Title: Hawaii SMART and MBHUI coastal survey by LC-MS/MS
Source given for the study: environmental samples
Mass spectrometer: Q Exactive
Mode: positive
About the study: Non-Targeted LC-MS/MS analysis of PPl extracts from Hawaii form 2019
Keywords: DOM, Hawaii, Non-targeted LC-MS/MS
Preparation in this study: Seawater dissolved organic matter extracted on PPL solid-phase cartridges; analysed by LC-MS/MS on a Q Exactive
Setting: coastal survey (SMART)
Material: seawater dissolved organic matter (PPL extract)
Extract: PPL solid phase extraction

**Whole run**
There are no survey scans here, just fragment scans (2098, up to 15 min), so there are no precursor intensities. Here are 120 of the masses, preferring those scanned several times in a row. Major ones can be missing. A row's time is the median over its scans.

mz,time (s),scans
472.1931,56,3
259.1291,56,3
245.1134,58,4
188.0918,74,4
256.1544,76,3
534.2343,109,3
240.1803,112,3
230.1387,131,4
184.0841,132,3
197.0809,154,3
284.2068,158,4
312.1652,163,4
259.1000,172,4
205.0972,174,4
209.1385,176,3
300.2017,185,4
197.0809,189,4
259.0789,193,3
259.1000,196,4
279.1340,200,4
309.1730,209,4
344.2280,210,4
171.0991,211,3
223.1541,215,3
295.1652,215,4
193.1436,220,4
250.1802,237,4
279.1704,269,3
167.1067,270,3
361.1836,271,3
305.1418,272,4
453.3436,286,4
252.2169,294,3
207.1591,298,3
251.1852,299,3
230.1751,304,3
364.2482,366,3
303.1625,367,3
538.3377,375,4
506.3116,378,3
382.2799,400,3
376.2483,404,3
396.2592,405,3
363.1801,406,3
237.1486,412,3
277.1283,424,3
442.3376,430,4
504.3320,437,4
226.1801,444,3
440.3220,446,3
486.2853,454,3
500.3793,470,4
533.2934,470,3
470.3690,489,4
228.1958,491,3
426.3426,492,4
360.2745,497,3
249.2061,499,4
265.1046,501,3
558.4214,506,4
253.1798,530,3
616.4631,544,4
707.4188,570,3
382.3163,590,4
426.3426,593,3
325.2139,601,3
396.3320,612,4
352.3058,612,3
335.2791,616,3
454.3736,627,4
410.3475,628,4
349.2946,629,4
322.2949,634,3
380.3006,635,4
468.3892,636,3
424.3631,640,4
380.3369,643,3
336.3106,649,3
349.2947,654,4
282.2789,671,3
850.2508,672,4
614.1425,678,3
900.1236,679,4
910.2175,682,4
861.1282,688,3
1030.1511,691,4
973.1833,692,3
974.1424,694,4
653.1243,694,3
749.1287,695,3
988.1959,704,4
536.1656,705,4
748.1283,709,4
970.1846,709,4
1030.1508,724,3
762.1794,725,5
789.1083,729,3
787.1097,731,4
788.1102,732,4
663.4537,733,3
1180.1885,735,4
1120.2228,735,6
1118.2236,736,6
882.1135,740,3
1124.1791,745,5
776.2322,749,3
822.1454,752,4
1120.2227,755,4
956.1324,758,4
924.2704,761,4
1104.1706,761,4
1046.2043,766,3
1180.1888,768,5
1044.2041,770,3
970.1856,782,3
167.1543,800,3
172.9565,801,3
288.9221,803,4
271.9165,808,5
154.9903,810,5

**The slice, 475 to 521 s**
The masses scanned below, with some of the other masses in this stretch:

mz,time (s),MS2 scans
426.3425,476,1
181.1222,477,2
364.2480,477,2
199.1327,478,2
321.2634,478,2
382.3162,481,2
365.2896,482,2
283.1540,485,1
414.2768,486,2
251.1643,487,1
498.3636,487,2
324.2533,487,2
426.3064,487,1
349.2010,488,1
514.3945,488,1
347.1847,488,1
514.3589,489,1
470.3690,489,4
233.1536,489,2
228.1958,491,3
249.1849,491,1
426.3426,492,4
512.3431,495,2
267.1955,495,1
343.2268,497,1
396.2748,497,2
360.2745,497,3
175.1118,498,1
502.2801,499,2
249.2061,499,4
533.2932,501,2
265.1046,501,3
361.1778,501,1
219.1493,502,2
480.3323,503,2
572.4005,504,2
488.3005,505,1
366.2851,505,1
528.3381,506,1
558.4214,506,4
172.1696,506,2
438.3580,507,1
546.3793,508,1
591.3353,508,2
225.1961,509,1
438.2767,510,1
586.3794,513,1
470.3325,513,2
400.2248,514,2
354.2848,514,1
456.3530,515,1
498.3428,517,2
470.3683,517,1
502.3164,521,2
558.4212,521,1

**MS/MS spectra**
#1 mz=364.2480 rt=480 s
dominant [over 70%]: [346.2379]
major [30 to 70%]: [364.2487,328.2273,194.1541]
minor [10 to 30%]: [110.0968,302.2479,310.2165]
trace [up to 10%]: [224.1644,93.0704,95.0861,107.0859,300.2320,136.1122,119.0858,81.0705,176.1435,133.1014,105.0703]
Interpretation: Ion formula C21H34NO4+; adduct and structure open. Estimated probability 1.00.
Annotated peaks:
81.0705 C6H9+
93.0704 C7H9+
95.0861 C7H11+
105.0703 C8H9+
107.0859 C8H11+
110.0968 C7H12N+
119.0858 C9H11+
133.1014 C10H13+
136.1122 C9H14N+
176.1435 C12H18N+
194.1541 C12H20NO+
224.1644 C13H22NO2+
300.2320 C20H30NO+ loss of CH2O2 + H2O
302.2479 C20H32NO+ loss of CH2O3
310.2165 C21H28NO+ loss of 3 H2O
328.2273 C21H30NO2+ loss of 2 H2O
346.2379 C21H32NO3+ loss of H2O
364.2487 C21H34NO4+ (precursor)

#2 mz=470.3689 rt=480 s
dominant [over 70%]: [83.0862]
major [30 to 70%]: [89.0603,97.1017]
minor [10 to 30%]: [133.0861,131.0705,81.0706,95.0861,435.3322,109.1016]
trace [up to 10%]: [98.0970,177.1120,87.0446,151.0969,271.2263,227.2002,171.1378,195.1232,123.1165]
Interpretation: C23H52NO8+; most likely C23H48O8 as [M+NH4]+. No structure assigned. Estimated probability 0.82.
Annotated peaks:
81.0706 C6H9+
83.0862 C6H11+
87.0446 C4H7O2+
89.0603 C4H9O2+
95.0861 C7H11+
97.1017 C7H13+
109.1016 C8H13+
123.1165 C9H15+
131.0705 C6H11O3+
133.0861 C6H13O3+
151.0969 C6H15O4+
171.1378 C10H19O2+
177.1120 C8H17O4+
195.1232 C8H19O5+
227.2002 C14H27O2+
435.3322 C23H47O7+ loss of H2O + NH3

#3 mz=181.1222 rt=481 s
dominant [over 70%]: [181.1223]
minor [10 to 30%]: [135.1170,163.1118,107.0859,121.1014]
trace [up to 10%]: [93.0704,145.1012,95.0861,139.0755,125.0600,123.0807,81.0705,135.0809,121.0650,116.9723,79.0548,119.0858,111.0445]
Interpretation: Dihydroactinidiolide, C11H16O2, [M+H]+, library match (level 2). SMILES CC1(C)CCCC2(C)OC(=O)C=C12 Stereochemistry is not determined. (Benzofurans).
Annotated peaks:
79.0548 C6H7+
81.0705 C6H9+
93.0704 C7H9+ loss of C4H8O2
95.0861 C7H11+ loss of C4H6O2
107.0859 C8H11+ loss of C3H6O2
111.0445 C6H7O2+ loss of C5H10
119.0858 C9H11+ loss of C2H6O2
121.0650 C8H9O+ loss of C3H8O
121.1014 C9H13+ loss of C2H4O2
123.0807 C8H11O+ loss of C3H6O
125.0600 C7H9O2+ loss of C4H8
135.1170 C10H15+ loss of CH2O2
139.0755 C8H11O2+ loss of C3H6
145.1012 C11H13+ loss of 2 H2O
163.1118 C11H15O+ loss of H2O
181.1223 C11H17O2+ (precursor)

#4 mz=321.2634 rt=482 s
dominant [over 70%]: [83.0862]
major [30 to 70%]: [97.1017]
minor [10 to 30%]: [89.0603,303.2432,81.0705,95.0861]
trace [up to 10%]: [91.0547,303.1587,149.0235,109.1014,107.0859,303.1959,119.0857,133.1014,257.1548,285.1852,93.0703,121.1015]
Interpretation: C17H37O5+; most likely C17H36O5 as [M+H]+. No structure assigned. Estimated probability 0.93.
Annotated peaks:
81.0705 C6H9+
83.0862 C6H11+
91.0547 C7H7+
93.0703 C7H9+
95.0861 C7H11+
97.1017 C7H13+
107.0859 C8H11+
109.1014 C8H13+
119.0857 C9H11+
121.1015 C9H13+
133.1014 C10H13+

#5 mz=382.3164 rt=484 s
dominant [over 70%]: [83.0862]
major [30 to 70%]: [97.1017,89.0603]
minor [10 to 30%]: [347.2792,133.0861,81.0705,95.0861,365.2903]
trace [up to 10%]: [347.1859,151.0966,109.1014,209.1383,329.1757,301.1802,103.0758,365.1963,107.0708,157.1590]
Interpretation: C19H44NO6+; most likely C19H40O6 as [M+NH4]+. No structure assigned. Estimated probability 0.97.
Annotated peaks:
81.0705 C6H9+
83.0862 C6H11+
89.0603 C4H9O2+
95.0861 C7H11+
97.1017 C7H13+
103.0758 C5H11O2+
107.0708 C4H11O3+
109.1014 C8H13+
133.0861 C6H13O3+
151.0966 C6H15O4+
157.1590 C10H21O+
209.1383 C9H21O5+
347.2792 C19H39O5+ loss of H2O + NH3
365.2903 C19H41O6+ loss of NH3

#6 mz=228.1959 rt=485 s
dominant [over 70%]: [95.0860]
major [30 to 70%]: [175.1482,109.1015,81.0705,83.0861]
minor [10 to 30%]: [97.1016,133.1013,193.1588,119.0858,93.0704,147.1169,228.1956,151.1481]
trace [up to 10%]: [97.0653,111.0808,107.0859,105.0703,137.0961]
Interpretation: Ion formula C13H26NO2+; adduct and structure open. Estimated probability 1.00. Likely class: Fatty Acyls.
Annotated peaks:
81.0705 C6H9+
83.0861 C6H11+
93.0704 C7H9+
95.0860 C7H11+
97.0653 C6H9O+
97.1016 C7H13+
105.0703 C8H9+
107.0859 C8H11+
109.1015 C8H13+
111.0808 C7H11O+
119.0858 C9H11+
133.1013 C10H13+
147.1169 C11H15+
151.1481 C11H19+ loss of C2H7NO2
175.1482 C13H19+ loss of 2 H2O + NH3
193.1588 C13H21O+ loss of H2O + NH3
228.1956 C13H26NO2+ (precursor)

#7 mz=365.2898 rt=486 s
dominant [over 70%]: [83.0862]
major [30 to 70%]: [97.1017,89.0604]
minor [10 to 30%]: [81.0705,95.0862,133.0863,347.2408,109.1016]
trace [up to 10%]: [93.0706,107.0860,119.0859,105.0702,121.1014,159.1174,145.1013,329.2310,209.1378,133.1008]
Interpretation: Elutes with scan 5, and together they fit one molecule, C19H40O6, as [M+NH4]+ there and [M+H]+ here. So this ion is probably C19H41O6+.
Annotated peaks:
81.0705 C6H9+
83.0862 C6H11+
89.0604 C4H9O2+
93.0706 C7H9+
95.0862 C7H11+
97.1017 C7H13+
105.0702 C8H9+
107.0860 C8H11+
109.1016 C8H13+
119.0859 C9H11+
121.1014 C9H13+
133.0863 C6H13O3+
133.1008 C10H13+
145.1013 C11H13+
159.1174 C12H15+

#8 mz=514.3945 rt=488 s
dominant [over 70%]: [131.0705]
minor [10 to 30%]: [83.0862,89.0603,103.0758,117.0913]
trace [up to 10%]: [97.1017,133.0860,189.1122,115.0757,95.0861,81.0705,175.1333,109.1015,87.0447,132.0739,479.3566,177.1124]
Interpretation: C25H56NO9+; most likely C25H52O9 as [M+NH4]+. No structure assigned. Estimated probability 0.82.
Annotated peaks:
81.0705 C6H9+
83.0862 C6H11+
89.0603 C4H9O2+
95.0861 C7H11+
97.1017 C7H13+
103.0758 C5H11O2+
115.0757 C6H11O2+
117.0913 C6H13O2+
131.0705 C6H11O3+
133.0860 C6H13O3+
175.1333 C9H19O3+
189.1122 C9H17O4+

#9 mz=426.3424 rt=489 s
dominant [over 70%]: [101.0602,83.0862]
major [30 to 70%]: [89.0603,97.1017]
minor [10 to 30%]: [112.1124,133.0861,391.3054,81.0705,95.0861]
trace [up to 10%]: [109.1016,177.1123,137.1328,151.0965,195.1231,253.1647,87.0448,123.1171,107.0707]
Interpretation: Best ion formula, uncertain: C21H48NO7+. Estimated probability 0.79.
Annotated peaks:
81.0705 C6H9+
83.0862 C6H11+
89.0603 C4H9O2+
95.0861 C7H11+
97.1017 C7H13+
101.0602 C5H9O2+
109.1016 C8H13+
133.0861 C6H13O3+
137.1328 C10H17+
151.0965 C6H15O4+
177.1123 C8H17O4+
195.1231 C8H19O5+
253.1647 C11H25O6+
391.3054 C21H43O6+ loss of H2O + NH3

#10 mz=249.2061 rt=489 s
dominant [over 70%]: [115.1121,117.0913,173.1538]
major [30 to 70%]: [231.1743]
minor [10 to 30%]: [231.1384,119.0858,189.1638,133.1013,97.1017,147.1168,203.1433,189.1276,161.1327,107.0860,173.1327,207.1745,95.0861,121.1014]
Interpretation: C13H29O4+; most likely C13H28O4 as [M+H]+. No structure assigned. Estimated probability 0.95. Likely class: Organooxygen compounds.
Annotated peaks:
95.0861 C7H11+
97.1017 C7H13+
107.0860 C8H11+
115.1121 C7H15O+
117.0913 C6H13O2+
119.0858 C9H11+
121.1014 C9H13+
133.1013 C10H13+
147.1168 C11H15+
161.1327 C12H17+
173.1538 C10H21O2+ loss of C3H8O2

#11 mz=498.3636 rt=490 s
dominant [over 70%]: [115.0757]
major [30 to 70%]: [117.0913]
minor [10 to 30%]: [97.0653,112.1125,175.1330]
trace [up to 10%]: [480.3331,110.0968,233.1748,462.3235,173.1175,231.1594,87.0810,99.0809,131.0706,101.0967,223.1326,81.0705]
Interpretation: C24H52NO9+; most likely C24H48O9 as [M+NH4]+. No structure assigned. A better scan would help confirm this. Estimated probability 0.86.
Annotated peaks:
97.0653 C6H9O+
115.0757 C6H11O2+
117.0913 C6H13O2+
173.1175 C9H17O3+
175.1330 C9H19O3+
233.1748 C12H25O4+

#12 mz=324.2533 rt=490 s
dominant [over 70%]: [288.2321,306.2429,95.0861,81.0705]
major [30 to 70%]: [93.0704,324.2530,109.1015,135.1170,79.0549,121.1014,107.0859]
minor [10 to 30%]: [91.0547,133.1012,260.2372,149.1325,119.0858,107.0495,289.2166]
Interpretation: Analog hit: rosiptor | C=C1CCC2C(CN)C(C3(C)CCC(O)CC3CO)CCC12C | [M+H]+ | delta +1.9793 | +O -CH2. Ion C19H34NO3+, neutral C19H33NO3. Treat the relationship as a lead only.
Annotated peaks:
79.0549 C6H7+
81.0705 C6H9+
91.0547 C7H7+
93.0704 C7H9+
95.0861 C7H11+
107.0495 C7H7O+
107.0859 C8H11+
109.1015 C8H13+
119.0858 C9H11+
121.1014 C9H13+
133.1012 C10H13+
135.1170 C10H15+
149.1325 C11H17+
288.2321 C19H30NO+ loss of 2 H2O
289.2166 C19H29O2+ loss of H2O + NH3
306.2429 C19H32NO2+ loss of H2O
324.2530 C19H34NO3+ (precursor)

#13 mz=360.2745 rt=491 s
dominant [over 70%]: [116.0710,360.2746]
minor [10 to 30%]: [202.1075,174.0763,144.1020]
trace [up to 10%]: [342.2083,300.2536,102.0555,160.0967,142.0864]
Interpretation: Ion formula C19H38NO5+; adduct and structure open. Estimated probability 1.00. Likely class: Carboxylic acids and derivatives.
Annotated peaks:
102.0555 C4H8NO2+
116.0710 C5H10NO2+
144.1020 C7H14NO2+
174.0763 C7H12NO4+
202.1075 C9H16NO4+
300.2536 C17H34NO3+ loss of C2H4O2
360.2746 C19H38NO5+ (precursor)

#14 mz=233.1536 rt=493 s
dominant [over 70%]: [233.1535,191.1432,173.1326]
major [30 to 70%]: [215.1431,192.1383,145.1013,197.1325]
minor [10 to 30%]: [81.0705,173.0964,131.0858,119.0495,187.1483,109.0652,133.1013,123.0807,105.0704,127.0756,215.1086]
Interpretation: Ion formula C15H21O2+; adduct and structure open. Estimated probability 1.00.
Annotated peaks:
81.0705 C6H9+
105.0704 C8H9+
109.0652 C7H9O+
119.0495 C8H7O+
123.0807 C8H11O+
127.0756 C7H11O2+
131.0858 C10H11+
133.1013 C10H13+
145.1013 C11H13+ loss of C4H8O2
173.0964 C12H13O+ loss of C3H8O
173.1326 C13H17+ loss of C2H4O2
187.1483 C14H19+ loss of CH2O2
191.1432 C13H19O+ loss of C2H2O
197.1325 C15H17+ loss of 2 H2O
215.1431 C15H19O+ loss of H2O
233.1535 C15H21O2+ (precursor)

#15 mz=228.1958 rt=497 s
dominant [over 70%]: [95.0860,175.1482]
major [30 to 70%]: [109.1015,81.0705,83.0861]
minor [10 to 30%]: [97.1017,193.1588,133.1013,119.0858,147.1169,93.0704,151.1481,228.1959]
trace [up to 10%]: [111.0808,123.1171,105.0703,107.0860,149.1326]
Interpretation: Ion formula C13H26NO2+; adduct and structure open. Estimated probability 1.00. Likely class: Fatty Acyls.
Annotated peaks:
81.0705 C6H9+
83.0861 C6H11+
93.0704 C7H9+
95.0860 C7H11+
97.1017 C7H13+
105.0703 C8H9+
107.0860 C8H11+
109.1015 C8H13+
111.0808 C7H11O+
119.0858 C9H11+
123.1171 C9H15+
133.1013 C10H13+
147.1169 C11H15+
149.1326 C11H17+
151.1481 C11H19+ loss of C2H7NO2
175.1482 C13H19+ loss of 2 H2O + NH3
193.1588 C13H21O+ loss of H2O + NH3
228.1959 C13H26NO2+ (precursor)

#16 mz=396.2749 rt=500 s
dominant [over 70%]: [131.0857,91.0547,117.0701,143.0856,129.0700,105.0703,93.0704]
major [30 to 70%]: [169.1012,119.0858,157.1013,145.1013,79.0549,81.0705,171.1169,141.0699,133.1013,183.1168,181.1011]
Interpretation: Ion formula C22H38NO5+; adduct and structure open. Estimated probability 1.00.
Annotated peaks:
79.0549 C6H7+
81.0705 C6H9+
91.0547 C7H7+
93.0704 C7H9+
105.0703 C8H9+
117.0701 C9H9+
119.0858 C9H11+
129.0700 C10H9+
131.0857 C10H11+
133.1013 C10H13+
141.0699 C11H9+
143.0856 C11H11+
145.1013 C11H13+
157.1013 C12H13+
169.1012 C13H13+
171.1169 C13H15+
181.1011 C14H13+
183.1168 C14H15+

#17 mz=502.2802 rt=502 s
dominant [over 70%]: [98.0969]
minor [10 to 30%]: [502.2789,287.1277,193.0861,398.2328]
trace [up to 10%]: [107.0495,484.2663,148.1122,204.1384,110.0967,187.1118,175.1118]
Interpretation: Ion formula C28H40NO7+; adduct and structure open. Estimated probability 0.95.
Annotated peaks:
98.0969 C6H12N+
107.0495 C7H7O+
193.0861 C11H13O3+
287.1277 C17H19O4+
398.2328 C24H32NO4+
502.2789 C28H40NO7+ (precursor)

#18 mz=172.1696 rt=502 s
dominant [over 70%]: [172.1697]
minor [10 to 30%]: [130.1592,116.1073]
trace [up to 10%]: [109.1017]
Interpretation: C10H22NO+; most likely C10H21NO as [M+H]+. No structure assigned. Estimated probability 0.98. Likely class: Carboxylic acids and derivatives.
Annotated peaks:
109.1017 C8H13+
116.1073 C6H14NO+ loss of C4H8
130.1592 C8H20N+ loss of C2H2O
172.1697 C10H22NO+ (precursor)
Chance of each structure for C10H21NO [M+H]+:
0.17 N,N-Dibutylacetamide, CCCCN(CCCC)C(C)=O
0.83 not listed

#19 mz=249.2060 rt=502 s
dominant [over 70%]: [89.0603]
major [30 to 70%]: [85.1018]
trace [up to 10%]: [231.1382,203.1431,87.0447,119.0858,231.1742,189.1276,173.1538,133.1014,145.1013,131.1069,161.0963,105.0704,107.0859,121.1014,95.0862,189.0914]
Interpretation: C13H29O4+; most likely C13H28O4 as [M+H]+. No structure assigned. Estimated probability 0.85.
Annotated peaks:
85.1018 C6H13+
87.0447 C4H7O2+
89.0603 C4H9O2+
119.0858 C9H11+
173.1538 C10H21O2+ loss of C3H8O2

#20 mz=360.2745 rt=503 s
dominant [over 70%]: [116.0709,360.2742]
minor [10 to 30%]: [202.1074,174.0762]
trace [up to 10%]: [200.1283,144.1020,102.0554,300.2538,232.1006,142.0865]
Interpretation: Ion formula C19H38NO5+; adduct and structure open. Estimated probability 1.00. Likely class: Carboxylic acids and derivatives.
Annotated peaks:
102.0554 C4H8NO2+
116.0709 C5H10NO2+
144.1020 C7H14NO2+
174.0762 C7H12NO4+
200.1283 C10H18NO3+
202.1074 C9H16NO4+
300.2538 C17H34NO3+ loss of C2H4O2
360.2742 C19H38NO5+ (precursor)

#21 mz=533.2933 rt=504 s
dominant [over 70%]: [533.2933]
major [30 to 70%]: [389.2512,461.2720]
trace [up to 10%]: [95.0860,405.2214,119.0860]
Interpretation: C24H46NaO11+; most likely C24H46O11 as [M+Na]+. No structure assigned. Estimated probability 0.72.
Annotated peaks:
389.2512 C18H38NaO7+
461.2720 C21H42NaO9+ loss of C3H4O2
533.2933 C24H46NaO11+ (precursor)

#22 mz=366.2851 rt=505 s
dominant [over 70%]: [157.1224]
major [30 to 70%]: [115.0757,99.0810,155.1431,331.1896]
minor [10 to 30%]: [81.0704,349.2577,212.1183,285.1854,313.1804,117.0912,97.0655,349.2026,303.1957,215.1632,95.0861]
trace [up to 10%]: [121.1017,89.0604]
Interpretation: C18H40NO6+; most likely C18H36O6 as [M+NH4]+. No structure assigned. Estimated probability 0.94.
Annotated peaks:
81.0704 C6H9+
89.0604 C4H9O2+
95.0861 C7H11+
97.0655 C6H9O+
99.0810 C6H11O+
115.0757 C6H11O2+
117.0912 C6H13O2+
121.1017 C9H13+
155.1431 C10H19O+
157.1224 C9H17O2+

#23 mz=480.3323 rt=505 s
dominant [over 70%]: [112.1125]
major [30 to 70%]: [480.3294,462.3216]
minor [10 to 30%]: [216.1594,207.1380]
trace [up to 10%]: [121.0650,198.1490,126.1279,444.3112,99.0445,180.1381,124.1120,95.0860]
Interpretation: Ion formula C27H46NO6+; adduct and structure open. Estimated probability 0.95. Likely class: Steroids and steroid derivatives.
Annotated peaks:
99.0445 C5H7O2+
112.1125 C7H14N+
121.0650 C8H9O+
126.1279 C8H16N+
198.1490 C11H20NO2+
207.1380 C13H19O2+
216.1594 C11H22NO3+
444.3112 C27H42NO4+ loss of 2 H2O
462.3216 C27H44NO5+ loss of H2O
480.3294 C27H46NO6+ (precursor)

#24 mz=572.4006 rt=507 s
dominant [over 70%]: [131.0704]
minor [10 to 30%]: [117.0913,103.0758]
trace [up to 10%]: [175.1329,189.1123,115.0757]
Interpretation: C27H58NO11+; most likely C27H54O11 as [M+NH4]+. No structure assigned. Estimated probability 0.99. Likely class: Organooxygen compounds.
Annotated peaks:
103.0758 C5H11O2+
117.0913 C6H13O2+
131.0704 C6H11O3+
175.1329 C9H19O3+
189.1123 C9H17O4+
Chance of each structure for C27H54O11 [M+NH4]+:
0.21 CC(O)COC(C)COC(C)COC(C)COC(C)COC(C)COC(C)COC(C)COC(C)C(=O)O (in silico)
0.06 CC(O)COC(C)COC(C)COC(C)C(=O)OC(C)COC(C)COC(C)COC(C)COC(C)CO
0.04 CC(O)COC(C)COC(C)COC(C)COC(C)COC(C)COC(C)COC(C)COCCC(=O)O
0.69 not listed

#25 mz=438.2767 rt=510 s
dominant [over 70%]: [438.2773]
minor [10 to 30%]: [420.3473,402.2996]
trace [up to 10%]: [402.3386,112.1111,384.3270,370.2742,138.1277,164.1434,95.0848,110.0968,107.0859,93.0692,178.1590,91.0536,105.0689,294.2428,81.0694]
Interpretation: By mass alone: 164.1434 C11H18N+, 138.1277 C9H16N+, 110.0968 C7H12N+, 107.0859 C8H11+. No confident formula. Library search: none.

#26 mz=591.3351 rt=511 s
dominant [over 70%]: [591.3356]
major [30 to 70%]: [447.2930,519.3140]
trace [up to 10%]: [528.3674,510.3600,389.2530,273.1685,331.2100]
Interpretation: Best ion formula, uncertain: C27H52NaO12+. Estimated probability 0.68.
Annotated peaks:
447.2930 C21H44NaO8+
519.3140 C24H48NaO10+ loss of C3H4O2
591.3356 C27H52NaO12+ (precursor)

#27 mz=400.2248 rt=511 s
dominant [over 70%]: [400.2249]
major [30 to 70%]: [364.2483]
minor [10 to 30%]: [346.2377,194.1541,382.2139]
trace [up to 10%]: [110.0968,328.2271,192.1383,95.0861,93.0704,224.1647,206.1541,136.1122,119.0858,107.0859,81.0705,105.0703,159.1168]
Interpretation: Mass differences fit HCl to 364.2483. By mass alone: 136.1122 C9H14N+, 110.0968 C7H12N+, 95.0861 C7H11+, 93.0704 C7H9+. Candidate ion formulas, none certain: C21H35ClNO4+ 0.18. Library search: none.

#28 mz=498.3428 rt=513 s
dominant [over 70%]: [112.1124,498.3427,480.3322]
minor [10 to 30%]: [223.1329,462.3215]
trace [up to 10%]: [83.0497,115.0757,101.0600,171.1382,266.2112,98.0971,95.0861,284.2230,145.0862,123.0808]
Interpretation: C27H48NO7+; most likely C27H47NO7 as [M+H]+. No structure assigned. Estimated probability 0.75. Likely class: Steroids and steroid derivatives.
Annotated peaks:
83.0497 C5H7O+
112.1124 C7H14N+
115.0757 C6H11O2+
223.1329 C13H19O3+
462.3215 C27H44NO5+ loss of 2 H2O
480.3322 C27H46NO6+ loss of H2O
498.3427 C27H48NO7+ (precursor)

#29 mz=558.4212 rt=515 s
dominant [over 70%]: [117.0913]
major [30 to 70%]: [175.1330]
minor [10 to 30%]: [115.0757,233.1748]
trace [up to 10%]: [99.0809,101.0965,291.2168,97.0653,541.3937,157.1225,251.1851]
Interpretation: [M+NH4]+ of C27H56O10; best candidate, uncertain: PPG (9), CC(O)COC(C)COC(C)COC(C)COC(C)COC(C)COC(C)COC(C)COC(C)CO. Estimated probability 0.67. Likely class: Organooxygen compounds.
Annotated peaks:
99.0809 C6H11O+
101.0965 C6H13O+
115.0757 C6H11O2+
117.0913 C6H13O2+
175.1330 C9H19O3+
233.1748 C12H25O4+
Chance of each structure for C27H56O10 [M+NH4]+:
0.67 PPG (9), CC(O)COC(C)COC(C)COC(C)COC(C)COC(C)COC(C)COC(C)COC(C)CO
0.33 not listed

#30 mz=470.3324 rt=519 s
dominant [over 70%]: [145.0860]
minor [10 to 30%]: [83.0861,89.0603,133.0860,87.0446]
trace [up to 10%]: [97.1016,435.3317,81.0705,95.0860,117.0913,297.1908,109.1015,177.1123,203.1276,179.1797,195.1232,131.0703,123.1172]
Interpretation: Best ion formula, uncertain: C22H48NO9+. A better scan would help confirm this. Estimated probability 0.76.
Annotated peaks:
81.0705 C6H9+
83.0861 C6H11+
87.0446 C4H7O2+
89.0603 C4H9O2+
95.0860 C7H11+
97.1016 C7H13+
117.0913 C6H13O2+
133.0860 C6H13O3+
145.0860 C7H13O3+
297.1908 C13H29O7+

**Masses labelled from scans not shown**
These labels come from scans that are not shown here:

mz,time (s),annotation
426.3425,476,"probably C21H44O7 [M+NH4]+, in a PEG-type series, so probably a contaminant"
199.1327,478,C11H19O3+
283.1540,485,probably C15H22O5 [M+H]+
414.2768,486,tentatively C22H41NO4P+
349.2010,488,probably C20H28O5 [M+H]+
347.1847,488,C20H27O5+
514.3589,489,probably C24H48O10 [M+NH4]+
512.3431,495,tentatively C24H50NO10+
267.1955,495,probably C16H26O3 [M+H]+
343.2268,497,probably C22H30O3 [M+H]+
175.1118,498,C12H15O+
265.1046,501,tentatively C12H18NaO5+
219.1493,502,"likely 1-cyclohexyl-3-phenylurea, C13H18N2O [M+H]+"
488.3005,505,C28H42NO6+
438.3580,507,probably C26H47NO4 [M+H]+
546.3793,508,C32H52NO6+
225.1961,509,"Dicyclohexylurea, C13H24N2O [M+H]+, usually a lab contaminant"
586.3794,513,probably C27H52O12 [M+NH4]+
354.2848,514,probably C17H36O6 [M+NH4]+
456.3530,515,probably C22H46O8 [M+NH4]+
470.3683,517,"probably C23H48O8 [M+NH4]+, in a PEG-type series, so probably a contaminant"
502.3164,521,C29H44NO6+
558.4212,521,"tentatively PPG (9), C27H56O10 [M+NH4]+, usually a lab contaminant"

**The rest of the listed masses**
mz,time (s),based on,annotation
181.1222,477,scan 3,"putatively Dihydroactinidiolide, C11H16O2 [M+H]+"
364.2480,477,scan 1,C21H34NO4+
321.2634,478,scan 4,probably C17H36O5 [M+H]+
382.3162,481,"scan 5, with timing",probably [M+NH4]+ of the molecule that gives 365.2896 (C19H40O6)
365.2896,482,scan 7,probably C19H40O6 [M+H]+
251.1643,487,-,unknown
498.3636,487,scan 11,probably C24H48O9 [M+NH4]+
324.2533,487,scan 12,probably C19H33NO3 [M+H]+
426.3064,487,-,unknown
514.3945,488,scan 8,"probably C25H52O9 [M+NH4]+, in a PEG-type series, so probably a contaminant"
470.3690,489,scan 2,"probably C23H48O8 [M+NH4]+, in a PEG-type series, so probably a contaminant"
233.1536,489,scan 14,C15H21O2+
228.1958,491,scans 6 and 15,C13H26NO2+
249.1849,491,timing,probably [M+H-H2O]+ of the molecule that gives 267.1955 (C16H26O3)
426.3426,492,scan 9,"tentatively C21H48NO7+, in a PEG-type series, so probably a contaminant"
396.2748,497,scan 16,C22H38NO5+
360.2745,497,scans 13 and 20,C19H38NO5+
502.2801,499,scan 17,C28H40NO7+
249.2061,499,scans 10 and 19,probably C13H28O4 [M+H]+
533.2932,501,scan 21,probably C24H46O11 [M+Na]+
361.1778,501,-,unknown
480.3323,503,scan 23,C27H46NO6+
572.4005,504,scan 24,probably C27H54O11 [M+NH4]+
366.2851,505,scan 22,probably C18H36O6 [M+NH4]+
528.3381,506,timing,probably [M+NH4]+ of the molecule that gives 533.2932 (C24H46O11)
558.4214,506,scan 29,"tentatively PPG (9), C27H56O10 [M+NH4]+, usually a lab contaminant"
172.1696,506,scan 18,probably C10H21NO [M+H]+
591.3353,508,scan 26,tentatively C27H52NaO12+
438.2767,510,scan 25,unknown
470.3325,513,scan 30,tentatively C22H48NO9+
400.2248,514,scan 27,unknown
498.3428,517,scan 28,probably C27H47NO7 [M+H]+

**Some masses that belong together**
- At 482 s, 2 masses probably come from one molecule, C19H40O6: 365.2896 [M+H]+ and 382.3162 [M+NH4]+.
- At 495 s, 2 masses probably come from one molecule, C16H26O3: 267.1955 [M+H]+ and 249.1849 [M+H-H2O]+.
- At 501 s, 2 masses probably come from one molecule, C24H46O11: 533.2932 [M+Na]+ and 528.3381 [M+NH4]+.